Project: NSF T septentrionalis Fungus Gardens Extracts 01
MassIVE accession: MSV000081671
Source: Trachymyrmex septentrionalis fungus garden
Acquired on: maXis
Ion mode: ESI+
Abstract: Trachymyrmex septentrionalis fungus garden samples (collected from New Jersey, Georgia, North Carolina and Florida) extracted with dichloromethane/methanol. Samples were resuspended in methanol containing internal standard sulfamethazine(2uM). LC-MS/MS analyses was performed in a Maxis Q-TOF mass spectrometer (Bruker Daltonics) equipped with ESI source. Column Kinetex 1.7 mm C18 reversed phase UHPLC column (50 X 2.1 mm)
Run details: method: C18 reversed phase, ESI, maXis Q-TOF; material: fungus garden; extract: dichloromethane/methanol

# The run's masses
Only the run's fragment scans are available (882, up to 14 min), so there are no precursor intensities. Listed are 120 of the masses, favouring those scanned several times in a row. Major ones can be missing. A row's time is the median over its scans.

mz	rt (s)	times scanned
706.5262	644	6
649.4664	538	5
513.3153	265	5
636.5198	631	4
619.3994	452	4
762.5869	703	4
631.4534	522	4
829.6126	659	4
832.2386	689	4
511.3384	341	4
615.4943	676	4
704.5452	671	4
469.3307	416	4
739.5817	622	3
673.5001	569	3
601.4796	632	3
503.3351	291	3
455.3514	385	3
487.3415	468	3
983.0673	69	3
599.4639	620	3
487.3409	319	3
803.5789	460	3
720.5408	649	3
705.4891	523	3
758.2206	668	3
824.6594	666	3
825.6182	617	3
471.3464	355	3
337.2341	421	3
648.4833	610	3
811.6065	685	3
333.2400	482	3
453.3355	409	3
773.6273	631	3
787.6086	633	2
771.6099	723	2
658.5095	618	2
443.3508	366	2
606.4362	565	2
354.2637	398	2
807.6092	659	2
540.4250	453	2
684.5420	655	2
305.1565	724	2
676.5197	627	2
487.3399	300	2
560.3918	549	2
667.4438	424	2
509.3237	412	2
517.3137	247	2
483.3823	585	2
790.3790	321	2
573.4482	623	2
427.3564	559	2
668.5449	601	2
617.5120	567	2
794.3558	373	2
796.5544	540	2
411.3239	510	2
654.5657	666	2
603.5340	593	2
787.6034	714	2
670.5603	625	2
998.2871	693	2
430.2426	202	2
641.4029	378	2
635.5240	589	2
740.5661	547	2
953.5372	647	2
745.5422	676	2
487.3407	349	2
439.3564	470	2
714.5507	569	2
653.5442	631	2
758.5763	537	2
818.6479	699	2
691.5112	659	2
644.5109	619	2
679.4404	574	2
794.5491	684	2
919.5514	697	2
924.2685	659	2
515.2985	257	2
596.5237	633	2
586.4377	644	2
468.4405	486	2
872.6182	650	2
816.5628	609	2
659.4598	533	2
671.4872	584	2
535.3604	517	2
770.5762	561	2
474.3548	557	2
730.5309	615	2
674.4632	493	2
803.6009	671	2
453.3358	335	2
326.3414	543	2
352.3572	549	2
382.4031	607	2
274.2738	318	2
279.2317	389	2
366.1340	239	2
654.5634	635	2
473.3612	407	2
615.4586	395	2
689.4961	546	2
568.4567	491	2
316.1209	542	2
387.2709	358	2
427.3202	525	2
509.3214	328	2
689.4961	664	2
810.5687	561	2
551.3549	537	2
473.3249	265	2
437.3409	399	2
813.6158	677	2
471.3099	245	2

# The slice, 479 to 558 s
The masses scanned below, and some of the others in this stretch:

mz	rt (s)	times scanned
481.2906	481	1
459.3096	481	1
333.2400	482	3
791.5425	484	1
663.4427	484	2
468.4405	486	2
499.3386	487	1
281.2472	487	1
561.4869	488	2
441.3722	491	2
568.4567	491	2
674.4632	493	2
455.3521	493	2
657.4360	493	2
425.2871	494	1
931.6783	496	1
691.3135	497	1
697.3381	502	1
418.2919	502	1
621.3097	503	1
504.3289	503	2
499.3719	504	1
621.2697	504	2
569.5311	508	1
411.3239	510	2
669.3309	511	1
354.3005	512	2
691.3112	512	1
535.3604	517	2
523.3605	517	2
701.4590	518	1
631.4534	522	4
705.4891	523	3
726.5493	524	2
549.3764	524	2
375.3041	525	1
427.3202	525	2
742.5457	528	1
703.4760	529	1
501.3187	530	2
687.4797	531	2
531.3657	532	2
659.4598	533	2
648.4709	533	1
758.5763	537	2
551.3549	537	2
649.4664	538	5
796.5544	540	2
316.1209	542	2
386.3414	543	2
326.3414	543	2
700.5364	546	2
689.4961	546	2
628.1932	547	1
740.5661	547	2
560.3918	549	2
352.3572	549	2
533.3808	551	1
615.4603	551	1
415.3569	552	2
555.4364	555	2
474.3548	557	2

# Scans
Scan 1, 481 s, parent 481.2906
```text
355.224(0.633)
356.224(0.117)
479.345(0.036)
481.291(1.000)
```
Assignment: Likely formula C28H42O5 ([M+Na]+, ion C28H42NaO5+). This scan alone may not settle the call. Confidence 0.75.
Possible structures for C28H42O5 [M+Na]+ (probability):
- Chaxine B, CC(C)C(C)C=CC(C)C1CCC2C(=CC(=O)OC3(C)CCC(O)CC3=O)C(=O)CCC21C, p=0.30
- CC(C)C(C)C=CC(C)C1CCC2C(=CC(=O)OC3CCC(C)(O)C(=O)C3)C(=O)CCC21C, p=0.03
- none of these, p=0.67
Assigned peaks:
- 355.224: C21H32NaO3+ (loss of C7H10O2)
- 481.291: C28H42NaO5+ precursor

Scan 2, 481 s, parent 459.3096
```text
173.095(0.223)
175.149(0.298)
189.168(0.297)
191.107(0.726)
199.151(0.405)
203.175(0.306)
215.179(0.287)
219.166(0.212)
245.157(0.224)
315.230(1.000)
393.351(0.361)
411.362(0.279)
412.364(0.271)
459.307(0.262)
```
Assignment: Comes out with scan 1, and together they fit one molecule, C28H42O5, as [M+Na]+ there and [M+H]+ here. So this ion is probably C28H43O5+.

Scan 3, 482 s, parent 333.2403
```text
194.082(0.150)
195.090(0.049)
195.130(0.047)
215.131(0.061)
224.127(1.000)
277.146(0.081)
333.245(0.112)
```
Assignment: Best ion formula, uncertain: C19H34NaO3+. This ion alone may not settle the call. Much of the strong signal is not assigned to this ion.

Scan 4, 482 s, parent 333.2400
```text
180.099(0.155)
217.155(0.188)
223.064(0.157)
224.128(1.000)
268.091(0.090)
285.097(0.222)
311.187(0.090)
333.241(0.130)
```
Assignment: Best ion formula, uncertain: C19H34NaO3+. This ion alone may not settle the call. Much of the strong signal is not assigned to this ion.

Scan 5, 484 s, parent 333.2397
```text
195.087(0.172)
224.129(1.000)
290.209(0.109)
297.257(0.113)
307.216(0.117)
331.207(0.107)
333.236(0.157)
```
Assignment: Best ion formula, uncertain: C19H34NaO3+. This ion alone may not settle the call. Much of the strong signal is not assigned to this ion.

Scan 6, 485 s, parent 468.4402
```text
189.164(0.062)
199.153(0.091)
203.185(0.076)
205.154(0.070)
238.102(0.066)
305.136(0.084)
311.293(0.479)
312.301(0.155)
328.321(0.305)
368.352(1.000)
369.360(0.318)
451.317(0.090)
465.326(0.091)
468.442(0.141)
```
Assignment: Composition C29H58NO3+; not identified further. This scan alone may not settle the call. Confidence 0.96.
Assigned peaks:
- 189.164: C14H21+
- 311.293: C20H39O2+ (loss of C9H19NO)
- 328.321: C20H42NO2+ (loss of C9H16O)
- 368.352: C23H46NO2+ (loss of C6H12O)
- 468.442: C29H58NO3+ precursor

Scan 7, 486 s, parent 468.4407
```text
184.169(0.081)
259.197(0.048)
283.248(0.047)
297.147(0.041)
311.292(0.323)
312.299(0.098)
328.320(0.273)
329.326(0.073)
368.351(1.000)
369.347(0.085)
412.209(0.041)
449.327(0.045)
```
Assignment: Composition C29H58NO3+; not identified further. This scan alone may not settle the call. Confidence 0.96.
Assigned peaks:
- 184.169: C11H22NO+
- 328.320: C20H42NO2+ (loss of C9H16O)
- 368.351: C23H46NO2+ (loss of C6H12O)

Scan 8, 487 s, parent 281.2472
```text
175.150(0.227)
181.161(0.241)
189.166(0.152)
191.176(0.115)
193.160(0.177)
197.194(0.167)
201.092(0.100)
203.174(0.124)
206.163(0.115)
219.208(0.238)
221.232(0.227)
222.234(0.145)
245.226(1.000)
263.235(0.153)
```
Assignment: Composition C18H33O2+; not identified further. Much of the strong signal is not assigned to this ion.

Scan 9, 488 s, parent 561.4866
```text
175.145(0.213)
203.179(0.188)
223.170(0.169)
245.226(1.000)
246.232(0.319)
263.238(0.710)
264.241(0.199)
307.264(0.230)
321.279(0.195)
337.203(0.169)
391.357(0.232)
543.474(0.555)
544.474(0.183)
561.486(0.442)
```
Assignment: Composition C36H65O4+; not identified further. Confidence 1.00.
Assigned peaks:
- 203.179: C15H23+
- 245.226: C18H29+
- 263.238: C18H31O+
- 307.264: C20H35O2+
- 321.279: C21H37O2+
- 391.357: C26H47O2+ (loss of C10H18O2)
- 561.486: C36H65O4+ precursor

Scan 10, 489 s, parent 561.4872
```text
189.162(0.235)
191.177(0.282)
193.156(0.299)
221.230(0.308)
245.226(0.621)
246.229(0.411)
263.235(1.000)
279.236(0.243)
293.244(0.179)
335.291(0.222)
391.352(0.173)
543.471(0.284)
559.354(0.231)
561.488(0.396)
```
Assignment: Composition C36H65O4+; not identified further. Much of the strong signal is not assigned to this ion.

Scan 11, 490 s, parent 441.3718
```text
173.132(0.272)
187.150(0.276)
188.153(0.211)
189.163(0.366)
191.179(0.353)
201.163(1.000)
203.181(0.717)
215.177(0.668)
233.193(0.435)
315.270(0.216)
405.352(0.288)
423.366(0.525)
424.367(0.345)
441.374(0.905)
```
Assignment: Composition C30H49O2+; not identified further. This scan alone may not settle the call.

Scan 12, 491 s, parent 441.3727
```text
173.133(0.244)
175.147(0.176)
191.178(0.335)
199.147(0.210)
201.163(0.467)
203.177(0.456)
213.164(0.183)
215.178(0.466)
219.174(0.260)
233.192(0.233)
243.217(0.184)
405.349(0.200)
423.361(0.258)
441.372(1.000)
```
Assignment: Composition C30H49O2+; not identified further. This scan alone may not settle the call.

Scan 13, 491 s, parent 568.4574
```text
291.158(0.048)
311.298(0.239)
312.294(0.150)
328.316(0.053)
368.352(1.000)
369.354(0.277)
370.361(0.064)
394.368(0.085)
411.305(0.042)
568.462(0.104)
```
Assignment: Best ion formula, uncertain: C33H62NO6+. This scan alone may not settle the call. Confidence 0.78.
Assigned peaks:
- 291.158: C17H23O4+
- 368.352: C23H46NO2+
- 394.368: C25H48NO2+ (loss of C8H14O4)

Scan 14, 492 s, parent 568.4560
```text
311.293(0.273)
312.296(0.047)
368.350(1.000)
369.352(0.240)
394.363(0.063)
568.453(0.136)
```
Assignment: Best ion formula, uncertain: C33H62NO6+. This scan alone may not settle the call.

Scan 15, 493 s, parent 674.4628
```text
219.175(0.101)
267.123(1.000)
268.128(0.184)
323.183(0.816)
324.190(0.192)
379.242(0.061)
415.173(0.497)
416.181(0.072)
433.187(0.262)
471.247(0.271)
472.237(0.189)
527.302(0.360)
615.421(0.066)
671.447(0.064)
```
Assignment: Best ion formula, uncertain: C39H64NO8+. This ion alone may not settle the call.

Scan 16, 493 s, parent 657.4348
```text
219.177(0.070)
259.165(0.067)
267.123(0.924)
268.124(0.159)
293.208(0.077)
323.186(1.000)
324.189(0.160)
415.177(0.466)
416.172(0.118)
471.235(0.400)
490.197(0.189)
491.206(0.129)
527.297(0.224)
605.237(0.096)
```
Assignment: Tentatively CC(C)(C)c1cc(CCC(=O)OCC(CO)(CO)COC(=O)CCc2cc(C(C)(C)C)c(O)c(C(C)(C)C)c2)cc(C(C)(C)C)c1O (C39H60O8, [M+H]+). This scan alone may not settle the call. Confidence 0.52.
Possible structures for C39H60O8 [M+H]+ (probability):
- CC(C)(C)c1cc(CCC(=O)OCC(CO)(CO)COC(=O)CCc2cc(C(C)(C)C)c(O)c(C(C)(C)C)c2)cc(C(C)(C)C)c1O, p=0.52
- none of these, p=0.48
Assigned peaks:
- 267.123: C14H19O5+
- 323.186: C18H27O5+
- 527.297: C31H43O7+ (loss of C8H18O)

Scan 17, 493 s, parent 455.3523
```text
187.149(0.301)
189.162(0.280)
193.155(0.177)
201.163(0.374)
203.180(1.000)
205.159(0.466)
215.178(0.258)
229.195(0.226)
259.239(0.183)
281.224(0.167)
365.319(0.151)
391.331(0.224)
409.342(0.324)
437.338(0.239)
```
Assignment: Composition C30H47O3+; not identified further.

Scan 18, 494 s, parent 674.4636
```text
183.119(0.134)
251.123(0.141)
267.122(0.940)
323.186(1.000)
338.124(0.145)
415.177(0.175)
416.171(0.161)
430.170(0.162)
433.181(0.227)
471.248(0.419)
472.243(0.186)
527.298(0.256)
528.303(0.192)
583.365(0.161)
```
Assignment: Elutes with scan 16, and together they fit one molecule, C39H60O8, as [M+H]+ there and [M+NH4]+ here. The ion is then C39H64NO8+.

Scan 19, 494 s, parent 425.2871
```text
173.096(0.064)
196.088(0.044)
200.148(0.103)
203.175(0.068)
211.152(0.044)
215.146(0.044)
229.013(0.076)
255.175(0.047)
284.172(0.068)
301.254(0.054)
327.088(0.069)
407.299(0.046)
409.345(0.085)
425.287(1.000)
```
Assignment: Best ion formula, uncertain: C22H42NaO6+. This ion alone may not settle the call.

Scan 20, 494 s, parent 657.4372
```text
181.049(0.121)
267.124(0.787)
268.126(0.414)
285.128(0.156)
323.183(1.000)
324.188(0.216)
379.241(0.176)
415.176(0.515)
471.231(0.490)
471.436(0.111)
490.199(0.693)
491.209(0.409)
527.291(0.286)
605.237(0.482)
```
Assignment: Best ion formula, uncertain: C39H61O8+. This scan alone may not settle the call.

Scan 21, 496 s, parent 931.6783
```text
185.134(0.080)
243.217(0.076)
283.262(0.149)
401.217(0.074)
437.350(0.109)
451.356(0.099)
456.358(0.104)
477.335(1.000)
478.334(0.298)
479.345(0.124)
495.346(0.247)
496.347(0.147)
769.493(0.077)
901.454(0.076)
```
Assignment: Composition C60H92NaO6+; not identified further. This ion alone may not settle the call. Confidence 0.93.
Assigned peaks:
- 283.262: C18H35O2+

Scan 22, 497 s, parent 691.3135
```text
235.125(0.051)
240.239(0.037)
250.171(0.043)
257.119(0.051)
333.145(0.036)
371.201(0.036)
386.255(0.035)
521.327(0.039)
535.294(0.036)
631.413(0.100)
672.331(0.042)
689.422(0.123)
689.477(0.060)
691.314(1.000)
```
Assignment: Best ion formula, uncertain: C34H54NaO9P2+. This ion alone may not settle the call.

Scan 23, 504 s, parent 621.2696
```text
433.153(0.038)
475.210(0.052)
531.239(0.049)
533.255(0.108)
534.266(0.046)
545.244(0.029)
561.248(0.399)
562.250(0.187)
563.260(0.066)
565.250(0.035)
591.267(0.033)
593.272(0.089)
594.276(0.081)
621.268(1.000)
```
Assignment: Likely formula C36H36N4O6 ([M+H]+, ion C36H37N4O6+). Confidence 0.73. Class: Tetrapyrroles and derivatives.
Assigned peaks:
- 433.153: C28H21N2O3+ (loss of C8H16N2O3)
- 475.210: C29H31O6+ (loss of C7H6N4)
- 531.239: C33H31N4O3+ (loss of C3H6O3)
- 533.255: C33H33N4O3+ (loss of C3H4O3)
- 545.244: C35H33N2O4+ (loss of CH4N2O2)
- 561.248: C34H33N4O4+ (loss of C2H4O2)
- 621.268: C36H37N4O6+ precursor

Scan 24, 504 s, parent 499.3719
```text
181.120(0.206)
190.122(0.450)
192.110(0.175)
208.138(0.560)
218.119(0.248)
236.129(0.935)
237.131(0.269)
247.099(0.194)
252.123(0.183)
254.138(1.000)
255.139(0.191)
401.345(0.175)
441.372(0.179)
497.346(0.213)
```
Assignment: Best ion formula, uncertain: C27H51N2O6+. This ion alone may not settle the call.

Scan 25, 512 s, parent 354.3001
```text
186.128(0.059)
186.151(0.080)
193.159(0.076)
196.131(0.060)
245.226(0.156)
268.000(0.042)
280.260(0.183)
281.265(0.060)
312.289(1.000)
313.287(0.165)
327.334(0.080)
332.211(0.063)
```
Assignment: Composition C21H40NO3+; not identified further. Confidence 0.92.
Assigned peaks:
- 186.128: C13H16N+
- 193.159: C13H21O+ (loss of C8H19NO2)
- 245.226: C18H29+
- 312.289: C19H38NO2+ (loss of C2H2O)

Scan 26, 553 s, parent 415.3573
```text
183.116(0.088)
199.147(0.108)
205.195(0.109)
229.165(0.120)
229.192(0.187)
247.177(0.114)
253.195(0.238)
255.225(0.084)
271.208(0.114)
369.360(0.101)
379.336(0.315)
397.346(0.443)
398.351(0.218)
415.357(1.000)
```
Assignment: Best ion formula, uncertain: C28H47O2+.

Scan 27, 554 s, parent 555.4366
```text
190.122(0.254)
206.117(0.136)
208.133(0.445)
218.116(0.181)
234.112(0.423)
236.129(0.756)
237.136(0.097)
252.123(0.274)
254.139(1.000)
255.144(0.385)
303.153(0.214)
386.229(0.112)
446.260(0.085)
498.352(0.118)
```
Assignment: Best ion formula, uncertain: C31H59N2O6+. This ion alone may not settle the call. Confidence 0.68.
Assigned peaks:
- 190.122: C12H16NO+
- 206.117: C12H16NO2+
- 208.133: C12H18NO2+
- 234.112: C13H16NO3+
- 236.129: C13H18NO3+
- 252.123: C13H18NO4+
- 254.139: C13H20NO4+
- 303.153: C13H23N2O6+

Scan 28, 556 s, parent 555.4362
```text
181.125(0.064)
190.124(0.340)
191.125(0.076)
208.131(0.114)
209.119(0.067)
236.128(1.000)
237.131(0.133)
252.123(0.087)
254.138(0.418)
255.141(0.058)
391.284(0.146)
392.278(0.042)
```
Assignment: Composition C31H59N2O6+; not identified further. Confidence 0.90. Class: Fatty Acyls. This ion alone may not settle the call.
Assigned peaks:
- 236.128: C13H18NO3+
- 252.123: C13H18NO4+
- 254.138: C13H20NO4+

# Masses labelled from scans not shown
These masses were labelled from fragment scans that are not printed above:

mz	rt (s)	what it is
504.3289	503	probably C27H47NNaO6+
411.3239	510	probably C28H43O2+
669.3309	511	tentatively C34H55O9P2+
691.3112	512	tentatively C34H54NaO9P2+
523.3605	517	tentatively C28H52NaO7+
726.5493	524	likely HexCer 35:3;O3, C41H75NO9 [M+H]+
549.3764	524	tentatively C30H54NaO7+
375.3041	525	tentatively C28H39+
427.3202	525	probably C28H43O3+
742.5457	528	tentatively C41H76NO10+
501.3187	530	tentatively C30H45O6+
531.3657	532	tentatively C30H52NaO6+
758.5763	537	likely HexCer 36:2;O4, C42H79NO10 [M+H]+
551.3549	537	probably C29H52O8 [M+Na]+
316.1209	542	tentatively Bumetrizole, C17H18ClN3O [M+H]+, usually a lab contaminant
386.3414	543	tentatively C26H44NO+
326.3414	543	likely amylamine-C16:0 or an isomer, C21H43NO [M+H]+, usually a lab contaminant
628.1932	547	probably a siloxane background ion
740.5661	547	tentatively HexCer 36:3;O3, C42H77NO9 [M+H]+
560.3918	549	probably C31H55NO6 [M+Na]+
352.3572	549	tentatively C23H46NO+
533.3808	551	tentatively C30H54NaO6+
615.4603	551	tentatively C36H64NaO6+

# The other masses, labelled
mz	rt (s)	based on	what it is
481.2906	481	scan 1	probably C28H42O5 [M+Na]+
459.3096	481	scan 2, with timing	probably [M+H]+ of the molecule that gives 481.2906 (C28H42O5)
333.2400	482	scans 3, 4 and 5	tentatively C19H34NaO3+ (the spectrum may be mixed)
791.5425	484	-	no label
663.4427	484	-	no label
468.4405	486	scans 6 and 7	probably C29H58NO3+
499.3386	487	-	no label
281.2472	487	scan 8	probably C18H33O2+ (the spectrum may be mixed)
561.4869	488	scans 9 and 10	C36H65O4+
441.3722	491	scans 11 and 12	probably C30H49O2+
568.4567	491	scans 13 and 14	tentatively C33H62NO6+
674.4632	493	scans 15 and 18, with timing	probably [M+NH4]+ of the molecule that gives 657.4360 (C39H60O8), usually a lab contaminant
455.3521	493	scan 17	probably C30H47O3+
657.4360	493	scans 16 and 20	tentatively CC(C)(C)c1cc(CCC(=O)OCC(CO)(CO)COC(=O)CCc2cc(C(C)(C)C)c(O)c(C(C)(C)C)c2)cc(C(C)(C)C)c1O, C39H60O8 [M+H]+, usually a lab contaminant
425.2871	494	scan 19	tentatively C22H42NaO6+
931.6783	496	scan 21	probably C60H92NaO6+
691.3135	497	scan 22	tentatively C34H54NaO9P2+
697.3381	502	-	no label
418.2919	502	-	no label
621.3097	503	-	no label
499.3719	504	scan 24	tentatively C27H51N2O6+
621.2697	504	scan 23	probably C36H36N4O6 [M+H]+
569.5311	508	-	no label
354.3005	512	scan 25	C21H40NO3+
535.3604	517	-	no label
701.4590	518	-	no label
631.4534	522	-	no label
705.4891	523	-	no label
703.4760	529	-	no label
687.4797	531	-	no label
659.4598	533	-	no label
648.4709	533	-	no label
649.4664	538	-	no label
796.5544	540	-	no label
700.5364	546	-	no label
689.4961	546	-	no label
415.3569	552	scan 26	tentatively C28H47O2+
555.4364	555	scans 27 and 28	tentatively C31H59N2O6+
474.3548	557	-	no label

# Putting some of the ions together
- At 481 s, 2 masses probably come from one molecule, C28H42O5: 481.2906 [M+Na]+ and 459.3096 [M+H]+.
- At 493 s, 2 masses probably come from one molecule, tentatively CC(C)(C)c1cc(CCC(=O)OCC(CO)(CO)COC(=O)CCc2cc(C(C)(C)C)c(O)c(C(C)(C)C)c2)cc(C(C)(C)C)c1O (C39H60O8), usually a lab contaminant: 657.4360 [M+H]+ and 674.4632 [M+NH4]+.